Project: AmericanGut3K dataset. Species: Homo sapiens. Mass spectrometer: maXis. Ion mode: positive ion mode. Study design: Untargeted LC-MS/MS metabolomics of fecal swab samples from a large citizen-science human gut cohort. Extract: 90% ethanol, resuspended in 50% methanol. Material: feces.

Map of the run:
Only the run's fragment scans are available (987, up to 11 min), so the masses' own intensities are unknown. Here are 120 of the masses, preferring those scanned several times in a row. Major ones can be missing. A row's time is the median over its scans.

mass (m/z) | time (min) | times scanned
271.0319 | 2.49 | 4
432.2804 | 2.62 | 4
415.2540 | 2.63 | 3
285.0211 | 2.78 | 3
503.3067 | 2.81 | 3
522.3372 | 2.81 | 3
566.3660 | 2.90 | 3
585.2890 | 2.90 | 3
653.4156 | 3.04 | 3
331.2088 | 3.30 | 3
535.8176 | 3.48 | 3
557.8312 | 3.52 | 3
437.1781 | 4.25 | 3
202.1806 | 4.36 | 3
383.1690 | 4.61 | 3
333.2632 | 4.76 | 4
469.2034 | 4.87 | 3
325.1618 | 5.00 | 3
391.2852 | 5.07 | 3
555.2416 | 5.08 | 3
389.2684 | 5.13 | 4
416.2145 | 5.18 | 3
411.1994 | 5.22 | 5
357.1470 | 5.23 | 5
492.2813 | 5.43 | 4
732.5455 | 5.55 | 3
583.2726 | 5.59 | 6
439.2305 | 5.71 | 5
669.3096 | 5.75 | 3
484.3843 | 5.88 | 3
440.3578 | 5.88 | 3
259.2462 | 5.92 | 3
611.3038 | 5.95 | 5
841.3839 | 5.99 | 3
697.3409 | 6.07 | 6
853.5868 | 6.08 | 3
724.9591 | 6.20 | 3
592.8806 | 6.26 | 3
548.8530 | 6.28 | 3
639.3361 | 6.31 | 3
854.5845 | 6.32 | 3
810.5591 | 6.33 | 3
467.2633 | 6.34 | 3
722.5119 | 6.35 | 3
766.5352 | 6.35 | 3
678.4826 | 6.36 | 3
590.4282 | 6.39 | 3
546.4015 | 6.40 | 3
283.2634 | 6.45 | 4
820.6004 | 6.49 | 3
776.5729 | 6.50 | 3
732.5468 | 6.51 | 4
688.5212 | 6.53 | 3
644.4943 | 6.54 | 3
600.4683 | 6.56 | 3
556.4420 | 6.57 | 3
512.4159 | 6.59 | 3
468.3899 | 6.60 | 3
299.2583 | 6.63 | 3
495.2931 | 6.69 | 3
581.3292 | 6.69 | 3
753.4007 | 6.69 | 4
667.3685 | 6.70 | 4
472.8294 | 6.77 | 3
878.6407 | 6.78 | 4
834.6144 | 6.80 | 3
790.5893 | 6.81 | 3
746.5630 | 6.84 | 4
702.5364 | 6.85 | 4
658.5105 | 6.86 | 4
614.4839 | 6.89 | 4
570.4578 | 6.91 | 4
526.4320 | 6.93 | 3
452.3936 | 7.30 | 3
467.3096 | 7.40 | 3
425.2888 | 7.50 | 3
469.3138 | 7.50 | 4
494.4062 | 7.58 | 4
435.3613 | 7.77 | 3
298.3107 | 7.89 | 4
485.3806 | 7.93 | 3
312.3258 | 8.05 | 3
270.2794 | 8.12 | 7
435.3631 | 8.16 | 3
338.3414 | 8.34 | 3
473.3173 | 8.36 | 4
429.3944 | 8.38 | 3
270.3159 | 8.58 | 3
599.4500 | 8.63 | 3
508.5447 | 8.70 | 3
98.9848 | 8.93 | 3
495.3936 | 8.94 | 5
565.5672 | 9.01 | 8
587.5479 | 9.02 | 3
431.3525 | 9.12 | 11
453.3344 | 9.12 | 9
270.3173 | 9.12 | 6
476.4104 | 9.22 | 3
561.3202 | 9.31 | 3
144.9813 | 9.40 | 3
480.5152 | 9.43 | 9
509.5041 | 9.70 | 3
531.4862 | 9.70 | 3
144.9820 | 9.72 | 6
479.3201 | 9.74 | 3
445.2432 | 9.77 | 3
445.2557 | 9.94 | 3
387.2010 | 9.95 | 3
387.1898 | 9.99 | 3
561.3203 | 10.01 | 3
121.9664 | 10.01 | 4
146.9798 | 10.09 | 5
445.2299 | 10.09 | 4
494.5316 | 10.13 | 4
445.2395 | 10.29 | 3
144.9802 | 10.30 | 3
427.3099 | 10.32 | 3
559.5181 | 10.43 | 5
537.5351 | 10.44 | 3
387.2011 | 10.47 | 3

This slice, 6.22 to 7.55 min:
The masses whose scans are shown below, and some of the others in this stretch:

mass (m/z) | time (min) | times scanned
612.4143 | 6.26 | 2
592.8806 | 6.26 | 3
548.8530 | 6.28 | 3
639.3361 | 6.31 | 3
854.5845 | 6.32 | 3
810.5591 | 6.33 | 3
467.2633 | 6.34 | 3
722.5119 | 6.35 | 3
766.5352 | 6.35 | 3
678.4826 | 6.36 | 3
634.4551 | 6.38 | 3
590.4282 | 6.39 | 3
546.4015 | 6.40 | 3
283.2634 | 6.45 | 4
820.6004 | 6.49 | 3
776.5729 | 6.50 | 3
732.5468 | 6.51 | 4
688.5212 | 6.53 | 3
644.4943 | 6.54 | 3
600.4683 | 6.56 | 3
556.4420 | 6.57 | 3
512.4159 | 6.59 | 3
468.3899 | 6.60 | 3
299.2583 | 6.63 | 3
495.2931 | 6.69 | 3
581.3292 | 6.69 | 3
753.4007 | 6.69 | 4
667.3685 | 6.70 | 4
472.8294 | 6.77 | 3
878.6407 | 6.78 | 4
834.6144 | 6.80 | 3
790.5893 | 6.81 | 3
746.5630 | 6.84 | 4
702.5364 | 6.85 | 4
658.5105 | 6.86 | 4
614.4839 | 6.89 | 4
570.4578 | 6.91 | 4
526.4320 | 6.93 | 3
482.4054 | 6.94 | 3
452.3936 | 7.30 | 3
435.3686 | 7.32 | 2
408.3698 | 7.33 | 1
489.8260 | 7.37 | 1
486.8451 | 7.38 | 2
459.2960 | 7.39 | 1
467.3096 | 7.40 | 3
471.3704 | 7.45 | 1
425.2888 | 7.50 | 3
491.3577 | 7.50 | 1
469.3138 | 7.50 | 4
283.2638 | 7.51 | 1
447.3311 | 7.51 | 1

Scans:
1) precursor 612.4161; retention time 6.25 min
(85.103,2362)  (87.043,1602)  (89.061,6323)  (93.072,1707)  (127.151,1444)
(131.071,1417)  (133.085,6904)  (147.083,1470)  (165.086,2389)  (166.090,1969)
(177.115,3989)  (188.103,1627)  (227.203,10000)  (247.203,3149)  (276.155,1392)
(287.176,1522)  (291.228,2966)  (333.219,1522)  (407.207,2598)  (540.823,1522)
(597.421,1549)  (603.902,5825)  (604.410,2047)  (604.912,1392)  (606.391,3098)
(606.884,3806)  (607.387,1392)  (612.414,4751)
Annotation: Low-mass fragments fit 131.071 C6H11O3+, 87.043 C4H7O2+.

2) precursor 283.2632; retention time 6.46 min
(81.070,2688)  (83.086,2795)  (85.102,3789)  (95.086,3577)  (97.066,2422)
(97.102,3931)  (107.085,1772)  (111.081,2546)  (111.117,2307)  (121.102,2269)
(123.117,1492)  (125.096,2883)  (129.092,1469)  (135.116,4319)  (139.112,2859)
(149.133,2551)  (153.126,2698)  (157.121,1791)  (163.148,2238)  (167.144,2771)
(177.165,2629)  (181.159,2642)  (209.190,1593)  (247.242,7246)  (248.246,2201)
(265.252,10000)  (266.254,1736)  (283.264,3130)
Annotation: Ion formula C18H35O2+; adduct and structure open.
Annotated peaks: 81.070: C6H9+ | 83.086: C6H11+ | 85.102: C6H13+ | 95.086: C7H11+ | 97.066: C6H9O+ | 97.102: C7H13+ | 107.085: C8H11+ | 111.081: C7H11O+ | 111.117: C8H15+ | 123.117: C9H15+ | 125.096: C8H13O+ | 129.092: C7H13O2+ | 135.116: C10H15+ | 139.112: C9H15O+ | 149.133: C11H17+ | 153.126: C10H17O+ | 157.121: C9H17O2+ | 167.144: C11H19O+ | 181.159: C12H21O+ | 209.190: C14H25O+ (C4H10O lost) | 247.242: C18H31+ (2 H2O lost) | 265.252: C18H33O+ (H2O lost) | 283.264: C18H35O2+ (precursor)

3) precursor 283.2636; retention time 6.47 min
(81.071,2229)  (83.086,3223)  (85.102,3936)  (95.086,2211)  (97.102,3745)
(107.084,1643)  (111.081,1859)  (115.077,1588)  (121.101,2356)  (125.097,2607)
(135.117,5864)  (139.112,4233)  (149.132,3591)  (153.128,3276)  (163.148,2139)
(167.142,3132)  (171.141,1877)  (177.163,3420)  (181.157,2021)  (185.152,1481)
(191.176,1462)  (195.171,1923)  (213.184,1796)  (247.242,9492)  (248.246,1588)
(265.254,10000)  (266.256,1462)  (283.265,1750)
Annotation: Ion formula C18H35O2+; adduct and structure open.
Annotated peaks: 83.086: C6H11+ | 85.102: C6H13+ | 95.086: C7H11+ | 111.081: C7H11O+ | 121.101: C9H13+ | 135.117: C10H15+ | 139.112: C9H15O+ | 149.132: C11H17+ | 153.128: C10H17O+ | 167.142: C11H19O+ | 185.152: C11H21O2+ (C7H14 lost) | 213.184: C13H25O2+ (C5H10 lost) | 247.242: C18H31+ (2 H2O lost) | 265.254: C18H33O+ (H2O lost) | 283.265: C18H35O2+ (precursor)

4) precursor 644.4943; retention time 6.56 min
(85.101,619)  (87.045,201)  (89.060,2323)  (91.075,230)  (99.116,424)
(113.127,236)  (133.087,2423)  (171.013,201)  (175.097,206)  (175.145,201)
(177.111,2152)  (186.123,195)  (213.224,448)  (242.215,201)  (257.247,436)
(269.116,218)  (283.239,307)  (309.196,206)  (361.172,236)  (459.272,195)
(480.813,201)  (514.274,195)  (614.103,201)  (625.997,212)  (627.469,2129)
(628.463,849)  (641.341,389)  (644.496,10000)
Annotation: Ion formula C32H70NO11+; adduct and structure open.
Annotated peaks: 85.101: C6H13+ | 89.060: C4H9O2+ | 91.075: C4H11O2+ | 99.116: C7H15+ | 133.087: C6H13O3+ | 175.097: C8H15O4+ | 177.111: C8H17O4+ | 257.247: C16H33O2+ | 627.469: C32H67O11+ (NH3 lost) | 628.463: C31H66NO11+ (CH4 lost) | 644.496: C32H70NO11+ (precursor)

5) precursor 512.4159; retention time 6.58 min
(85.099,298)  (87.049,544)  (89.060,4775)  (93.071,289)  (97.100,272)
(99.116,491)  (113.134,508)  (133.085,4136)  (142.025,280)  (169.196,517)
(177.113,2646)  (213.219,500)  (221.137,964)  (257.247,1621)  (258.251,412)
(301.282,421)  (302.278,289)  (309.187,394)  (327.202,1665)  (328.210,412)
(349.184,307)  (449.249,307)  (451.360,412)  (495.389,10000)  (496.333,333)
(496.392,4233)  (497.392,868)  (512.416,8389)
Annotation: Ion formula C26H58NO8+; adduct and structure open.
Annotated peaks: 89.060: C4H9O2+ | 99.116: C7H15+ | 133.085: C6H13O3+ | 169.196: C12H25+ | 177.113: C11H15NO+• | 221.137: C10H21O5+ | 257.247: C16H33O2+ | 327.202: C14H31O8+ | 451.360: C24H51O7+ (C2H7NO lost) | 495.389: C26H55O8+ (NH3 lost) | 512.416: C26H58NO8+ (precursor)

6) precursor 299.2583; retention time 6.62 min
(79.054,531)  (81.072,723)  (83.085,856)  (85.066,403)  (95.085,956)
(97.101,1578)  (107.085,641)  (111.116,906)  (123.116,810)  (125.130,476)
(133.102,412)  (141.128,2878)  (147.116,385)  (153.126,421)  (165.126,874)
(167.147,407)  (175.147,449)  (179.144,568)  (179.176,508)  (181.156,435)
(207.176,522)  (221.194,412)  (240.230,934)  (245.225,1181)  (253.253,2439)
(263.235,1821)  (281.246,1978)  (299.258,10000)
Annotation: Ion formula C18H35O3+; adduct and structure open.
Annotated peaks: 79.054: C6H7+ | 83.085: C6H11+ | 95.085: C7H11+ | 97.101: C7H13+ | 107.085: C8H11+ | 111.116: C8H15+ | 123.116: C9H15+ | 141.128: C9H17O+ | 147.116: C11H15+ | 153.126: C10H17O+ | 245.225: C18H29+ (3 H2O lost) | 253.253: C17H33O+ (CH2O2 lost) | 263.235: C18H31O+ (2 H2O lost) | 281.246: C18H33O2+ (H2O lost) | 299.258: C18H35O3+ (precursor)

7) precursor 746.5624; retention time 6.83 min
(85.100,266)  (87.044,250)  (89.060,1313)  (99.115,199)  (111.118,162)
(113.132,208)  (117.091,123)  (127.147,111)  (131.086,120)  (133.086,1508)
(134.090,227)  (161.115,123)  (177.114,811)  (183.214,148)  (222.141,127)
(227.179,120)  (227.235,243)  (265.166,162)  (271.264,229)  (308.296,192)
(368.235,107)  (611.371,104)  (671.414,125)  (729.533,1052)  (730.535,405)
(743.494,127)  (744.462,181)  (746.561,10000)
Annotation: Ion formula C37H80NO13+; adduct and structure open. Likely class: Organooxygen compounds.
Annotated peaks: 85.100: C6H13+ | 87.044: C4H7O2+ | 89.060: C4H9O2+ | 113.132: C8H17+ | 117.091: C6H13O2+ | 131.086: C10H11+ | 133.086: C6H13O3+ | 177.114: C11H15NO+• | 227.179: C17H23+ | 227.235: C15H31O+ | 265.166: C15H23NO3+• | 729.533: C37H77O13+ (NH3 lost) | 746.561: C37H80NO13+ (precursor)

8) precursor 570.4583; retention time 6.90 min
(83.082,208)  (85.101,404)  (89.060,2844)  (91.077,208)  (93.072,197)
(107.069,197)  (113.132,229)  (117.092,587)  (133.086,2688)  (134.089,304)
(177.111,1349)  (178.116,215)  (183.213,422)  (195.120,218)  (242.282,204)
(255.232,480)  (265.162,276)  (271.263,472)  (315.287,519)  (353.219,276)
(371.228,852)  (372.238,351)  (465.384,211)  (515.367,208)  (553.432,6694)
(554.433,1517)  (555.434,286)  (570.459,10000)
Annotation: C29H64NO9+; most likely C29H60O9 as [M+NH4]+. No structure assigned.
Annotated peaks: 85.101: C6H13+ | 89.060: C4H9O2+ | 133.086: C6H13O3+ | 177.111: C8H17O4+ | 255.232: C16H31O2+ | 271.263: C17H35O2+ | 371.228: C16H35O9+ | 553.432: C29H61O9+ (NH3 lost) | 570.459: C29H64NO9+ (precursor)
Candidates for C29H60O9 [M+NH4]+, with the chance of each: CCCCCCCCCCCCCOCCOCCOCCOCCOCCOCCOCCOCCO: 33% | CC(C)CCCCCCCCCCOCCOCCOCCOCCOCCOCCOCCOCCO: 7% | something else: 60%

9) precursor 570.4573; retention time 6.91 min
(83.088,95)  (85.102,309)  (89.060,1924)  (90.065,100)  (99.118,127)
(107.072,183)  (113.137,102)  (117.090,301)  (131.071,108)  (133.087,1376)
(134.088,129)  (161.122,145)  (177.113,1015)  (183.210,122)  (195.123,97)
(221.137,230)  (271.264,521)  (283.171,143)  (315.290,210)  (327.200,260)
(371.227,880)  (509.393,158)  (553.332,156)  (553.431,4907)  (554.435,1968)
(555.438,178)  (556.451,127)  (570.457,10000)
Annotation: C29H64NO9+; most likely C29H60O9 as [M+NH4]+. No structure assigned. Likely class: Organooxygen compounds.
Annotated peaks: 85.102: C6H13+ | 89.060: C4H9O2+ | 117.090: C6H13O2+ | 133.087: C6H13O3+ | 177.113: C8H17O4+ | 221.137: C10H21O5+ | 271.264: C17H35O2+ | 327.200: C14H31O8+ | 371.227: C16H35O9+ | 553.431: C29H61O9+ (NH3 lost) | 570.457: C29H64NO9+ (precursor)
Candidates for C29H60O9 [M+NH4]+, with the chance of each: CCCCCCCCCCCCCOCCOCCOCCOCCOCCOCCOCCOCCO: 33% | CC(C)CCCCCCCCCCOCCOCCOCCOCCOCCOCCOCCOCCO: 7% | something else: 60%

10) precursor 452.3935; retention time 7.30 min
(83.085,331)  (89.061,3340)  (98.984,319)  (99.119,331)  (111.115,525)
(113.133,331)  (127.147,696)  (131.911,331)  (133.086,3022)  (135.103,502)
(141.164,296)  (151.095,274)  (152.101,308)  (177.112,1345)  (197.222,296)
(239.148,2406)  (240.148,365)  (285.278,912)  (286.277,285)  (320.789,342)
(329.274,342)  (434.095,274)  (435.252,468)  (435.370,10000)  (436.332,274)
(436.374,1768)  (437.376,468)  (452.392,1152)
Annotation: [M+NH4]+ of C24H50O6; a weak lead is CCCCCCCCCCCCCCOCCOCCOCCOCCOCCO or something close to it.
Annotated peaks: 127.147: C9H19+ | 239.148: C10H23O6+ | 435.370: C24H51O6+ (NH3 lost) | 452.392: C24H54NO6+ (precursor)

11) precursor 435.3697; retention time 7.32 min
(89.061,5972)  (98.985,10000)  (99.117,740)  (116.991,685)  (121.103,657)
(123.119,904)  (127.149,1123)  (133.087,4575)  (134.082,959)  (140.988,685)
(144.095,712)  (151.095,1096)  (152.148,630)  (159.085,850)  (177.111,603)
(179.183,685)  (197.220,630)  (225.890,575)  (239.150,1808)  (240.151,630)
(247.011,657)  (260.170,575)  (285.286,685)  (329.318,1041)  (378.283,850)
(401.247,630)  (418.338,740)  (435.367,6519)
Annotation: Appears at about the same time as scan 10, and together they fit one molecule, C24H50O6, as [M+NH4]+ there and [M+H]+ here. So this ion is probably C24H51O6+.

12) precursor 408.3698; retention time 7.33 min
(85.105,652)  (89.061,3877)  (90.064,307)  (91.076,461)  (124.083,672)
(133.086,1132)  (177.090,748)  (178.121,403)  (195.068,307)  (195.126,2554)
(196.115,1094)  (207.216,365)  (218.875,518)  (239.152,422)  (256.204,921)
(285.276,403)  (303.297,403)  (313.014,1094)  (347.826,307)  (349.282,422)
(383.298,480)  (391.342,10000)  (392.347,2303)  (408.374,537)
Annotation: Ion formula probably C22H50NO5+. A better scan would help confirm this.
Annotated peaks: 391.342: C22H47O5+ (NH3 lost)
Candidates for C22H46O5 [M+NH4]+, with the chance of each: 2-[2-[2-(2-tetradecoxyethoxy)ethoxy]ethoxy]ethanol, CCCCCCCCCCCCCCOCCOCCOCCOCCO: 24% | something else: 76%

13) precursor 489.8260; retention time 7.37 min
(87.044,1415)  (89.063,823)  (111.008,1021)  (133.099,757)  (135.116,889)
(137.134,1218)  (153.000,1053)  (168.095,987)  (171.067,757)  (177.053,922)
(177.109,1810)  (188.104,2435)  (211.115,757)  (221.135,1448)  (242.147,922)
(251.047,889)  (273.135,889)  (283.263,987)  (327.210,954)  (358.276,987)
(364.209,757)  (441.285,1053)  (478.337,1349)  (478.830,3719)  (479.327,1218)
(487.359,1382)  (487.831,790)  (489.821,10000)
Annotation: Low-mass fragments fit 135.116 C10H15+, 111.008 C5H3O3+, 87.044 C4H7O2+.

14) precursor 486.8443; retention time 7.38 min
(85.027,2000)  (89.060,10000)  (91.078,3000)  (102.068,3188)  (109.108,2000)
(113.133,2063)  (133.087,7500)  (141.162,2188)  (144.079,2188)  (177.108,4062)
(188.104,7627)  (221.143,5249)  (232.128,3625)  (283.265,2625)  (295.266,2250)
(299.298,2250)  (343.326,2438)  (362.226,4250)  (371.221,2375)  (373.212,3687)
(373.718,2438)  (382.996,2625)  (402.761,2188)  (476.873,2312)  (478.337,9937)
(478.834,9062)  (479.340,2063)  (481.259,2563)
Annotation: Low-mass fragments fit 113.133 C8H17+, 89.060 C4H9O2+.

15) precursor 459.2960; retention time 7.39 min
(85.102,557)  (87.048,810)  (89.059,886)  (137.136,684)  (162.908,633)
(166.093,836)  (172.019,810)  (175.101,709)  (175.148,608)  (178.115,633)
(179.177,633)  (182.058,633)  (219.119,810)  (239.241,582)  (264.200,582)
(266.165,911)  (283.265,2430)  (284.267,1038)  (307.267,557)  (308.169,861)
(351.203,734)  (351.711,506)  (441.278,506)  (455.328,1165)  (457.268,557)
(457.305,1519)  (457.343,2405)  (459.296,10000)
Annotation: Ion formula probably C24H43O8+. A better scan would help confirm this.

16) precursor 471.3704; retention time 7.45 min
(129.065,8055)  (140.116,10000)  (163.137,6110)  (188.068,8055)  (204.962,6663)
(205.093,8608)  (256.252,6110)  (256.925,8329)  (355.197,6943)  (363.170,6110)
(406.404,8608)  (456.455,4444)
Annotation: Ion formula probably C27H51O6+. A better scan would help confirm this.

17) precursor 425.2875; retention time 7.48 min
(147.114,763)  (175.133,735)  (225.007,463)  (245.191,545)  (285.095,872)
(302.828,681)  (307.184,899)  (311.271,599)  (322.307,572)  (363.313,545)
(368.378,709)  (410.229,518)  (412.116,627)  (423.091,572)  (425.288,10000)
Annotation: Ion formula probably C22H42NaO6+. A better scan would help confirm this.

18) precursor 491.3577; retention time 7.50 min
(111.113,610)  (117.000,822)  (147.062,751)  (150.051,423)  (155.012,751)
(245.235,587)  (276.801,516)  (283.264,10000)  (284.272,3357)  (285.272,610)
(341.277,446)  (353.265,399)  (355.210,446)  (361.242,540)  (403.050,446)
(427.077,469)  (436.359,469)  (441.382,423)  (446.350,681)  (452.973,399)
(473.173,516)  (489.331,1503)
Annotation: Ion formula probably C26H51O8+.
Annotated peaks: 283.264: C18H35O2+
Candidates for C26H50O8 [M+H]+, with the chance of each: CCCCCCCCCCCCCCCC(=O)OCCOCCOCCOCCOCC(=O)O: 17% | something else: 83%

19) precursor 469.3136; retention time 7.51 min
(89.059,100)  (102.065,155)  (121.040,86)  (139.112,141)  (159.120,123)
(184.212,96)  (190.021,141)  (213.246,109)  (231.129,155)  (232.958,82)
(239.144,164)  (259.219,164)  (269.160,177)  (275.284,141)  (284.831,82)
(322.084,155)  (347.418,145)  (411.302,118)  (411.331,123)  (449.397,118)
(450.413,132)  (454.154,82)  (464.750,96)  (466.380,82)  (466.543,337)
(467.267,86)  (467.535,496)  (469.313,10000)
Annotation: Ion formula probably C26H45O7+. A better scan would help confirm this.

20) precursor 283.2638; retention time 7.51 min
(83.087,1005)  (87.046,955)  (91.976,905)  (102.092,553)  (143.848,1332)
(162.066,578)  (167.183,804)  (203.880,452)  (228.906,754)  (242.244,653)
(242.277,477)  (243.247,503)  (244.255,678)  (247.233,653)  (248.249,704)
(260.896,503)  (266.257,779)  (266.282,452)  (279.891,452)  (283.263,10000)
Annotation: Ion formula probably C18H35O2+. Possibly formed in the source.

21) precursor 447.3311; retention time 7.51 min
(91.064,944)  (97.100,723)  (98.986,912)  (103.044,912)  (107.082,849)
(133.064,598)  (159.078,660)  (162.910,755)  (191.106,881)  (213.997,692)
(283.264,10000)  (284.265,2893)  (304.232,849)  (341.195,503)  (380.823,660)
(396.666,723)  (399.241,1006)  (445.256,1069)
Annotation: [M+H]+ of C24H46O7; a weak lead is 2-[2-[2-(2-hexadecanoyloxyethoxy)ethoxy]ethoxy]acetic acid, CCCCCCCCCCCCCCCC(=O)OCCOCCOCCOCC(=O)O or something close to it.
Annotated peaks: 133.064: C9H9O+ | 191.106: C12H15O2+ | 283.264: C18H35O2+

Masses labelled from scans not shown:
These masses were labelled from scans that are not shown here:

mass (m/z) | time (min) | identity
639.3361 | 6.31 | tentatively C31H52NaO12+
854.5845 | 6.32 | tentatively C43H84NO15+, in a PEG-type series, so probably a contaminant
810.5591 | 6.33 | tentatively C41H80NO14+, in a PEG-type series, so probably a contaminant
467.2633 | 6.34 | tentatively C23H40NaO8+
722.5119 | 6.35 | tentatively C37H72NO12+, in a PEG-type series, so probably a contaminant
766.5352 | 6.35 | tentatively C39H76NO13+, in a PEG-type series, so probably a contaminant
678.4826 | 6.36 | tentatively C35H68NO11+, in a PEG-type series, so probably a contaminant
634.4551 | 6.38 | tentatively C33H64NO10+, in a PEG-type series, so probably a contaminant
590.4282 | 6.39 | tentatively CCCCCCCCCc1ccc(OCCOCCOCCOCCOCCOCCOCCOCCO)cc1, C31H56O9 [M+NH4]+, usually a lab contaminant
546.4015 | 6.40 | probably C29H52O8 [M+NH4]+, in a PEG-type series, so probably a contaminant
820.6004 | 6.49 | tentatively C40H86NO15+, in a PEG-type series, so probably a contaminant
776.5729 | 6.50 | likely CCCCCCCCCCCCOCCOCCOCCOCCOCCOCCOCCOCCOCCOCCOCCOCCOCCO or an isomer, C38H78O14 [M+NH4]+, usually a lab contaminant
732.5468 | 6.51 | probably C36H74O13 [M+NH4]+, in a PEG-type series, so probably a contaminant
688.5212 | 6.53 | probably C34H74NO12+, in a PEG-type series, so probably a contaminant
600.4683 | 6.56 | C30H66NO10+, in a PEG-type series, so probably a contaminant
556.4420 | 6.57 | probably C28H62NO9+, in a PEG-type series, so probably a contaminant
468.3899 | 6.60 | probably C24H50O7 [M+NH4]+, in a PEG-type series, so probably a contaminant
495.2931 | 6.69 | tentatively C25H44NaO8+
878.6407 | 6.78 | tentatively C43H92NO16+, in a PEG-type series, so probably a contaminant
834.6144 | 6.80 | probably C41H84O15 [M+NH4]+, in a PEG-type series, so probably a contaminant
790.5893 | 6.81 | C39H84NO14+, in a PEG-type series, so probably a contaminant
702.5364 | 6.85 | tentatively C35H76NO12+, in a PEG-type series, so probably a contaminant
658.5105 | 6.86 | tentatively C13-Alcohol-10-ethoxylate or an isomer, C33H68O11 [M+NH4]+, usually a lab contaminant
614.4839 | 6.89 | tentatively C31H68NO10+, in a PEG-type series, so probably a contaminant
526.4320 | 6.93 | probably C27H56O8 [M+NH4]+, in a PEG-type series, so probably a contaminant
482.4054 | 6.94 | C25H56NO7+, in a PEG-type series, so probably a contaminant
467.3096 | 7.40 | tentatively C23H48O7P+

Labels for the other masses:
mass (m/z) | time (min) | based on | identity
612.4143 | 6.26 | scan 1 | unassigned
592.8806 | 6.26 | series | likely a PEG-type polymer or detergent, in a series 44.026 Da apart in neutral mass
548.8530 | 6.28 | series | likely a PEG-type polymer or detergent, in a series 44.026 Da apart in neutral mass
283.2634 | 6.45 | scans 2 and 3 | C18H35O2+
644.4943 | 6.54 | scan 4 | C32H70NO11+, in a PEG-type series, so probably a contaminant
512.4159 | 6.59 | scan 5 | C26H58NO8+, in a PEG-type series, so probably a contaminant
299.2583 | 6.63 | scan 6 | C18H35O3+
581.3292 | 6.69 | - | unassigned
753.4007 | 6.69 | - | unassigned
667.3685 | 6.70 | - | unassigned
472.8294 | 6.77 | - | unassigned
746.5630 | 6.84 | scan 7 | C37H80NO13+, in a PEG-type series, so probably a contaminant
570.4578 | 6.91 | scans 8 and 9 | probably C29H60O9 [M+NH4]+, in a PEG-type series, so probably a contaminant
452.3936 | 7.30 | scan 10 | tentatively CCCCCCCCCCCCCCOCCOCCOCCOCCOCCO or an isomer, C24H50O6 [M+NH4]+, usually a lab contaminant
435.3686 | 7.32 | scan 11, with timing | probably [M+H]+ of the molecule that gives 452.3936 (tentatively CCCCCCCCCCCCCCOCCOCCOCCOCCOCCO or an isomer), usually a lab contaminant
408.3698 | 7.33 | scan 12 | tentatively C22H50NO5+
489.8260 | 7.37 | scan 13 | unassigned
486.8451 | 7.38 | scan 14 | unassigned
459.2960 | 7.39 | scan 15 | tentatively C24H43O8+
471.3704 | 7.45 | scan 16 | tentatively C27H51O6+
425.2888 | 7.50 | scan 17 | tentatively C22H42NaO6+
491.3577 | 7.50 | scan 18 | tentatively C26H51O8+
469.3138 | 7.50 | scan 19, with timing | tentatively C26H45O7+, though it may just be [M+Na]+ of the molecule that gives 447.3311 (C24H46O7), usually a lab contaminant
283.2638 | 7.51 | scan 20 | tentatively C18H35O2+
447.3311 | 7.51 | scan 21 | tentatively 2-[2-[2-(2-hexadecanoyloxyethoxy)ethoxy]ethoxy]acetic acid or an isomer, C24H46O7 [M+H]+, usually a lab contaminant

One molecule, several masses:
- At 7.30 min, 2 masses probably come from one molecule, tentatively CCCCCCCCCCCCCCOCCOCCOCCOCCOCCO or an isomer (C24H50O6), usually a lab contaminant: 452.3936 [M+NH4]+ and 435.3686 [M+H]+.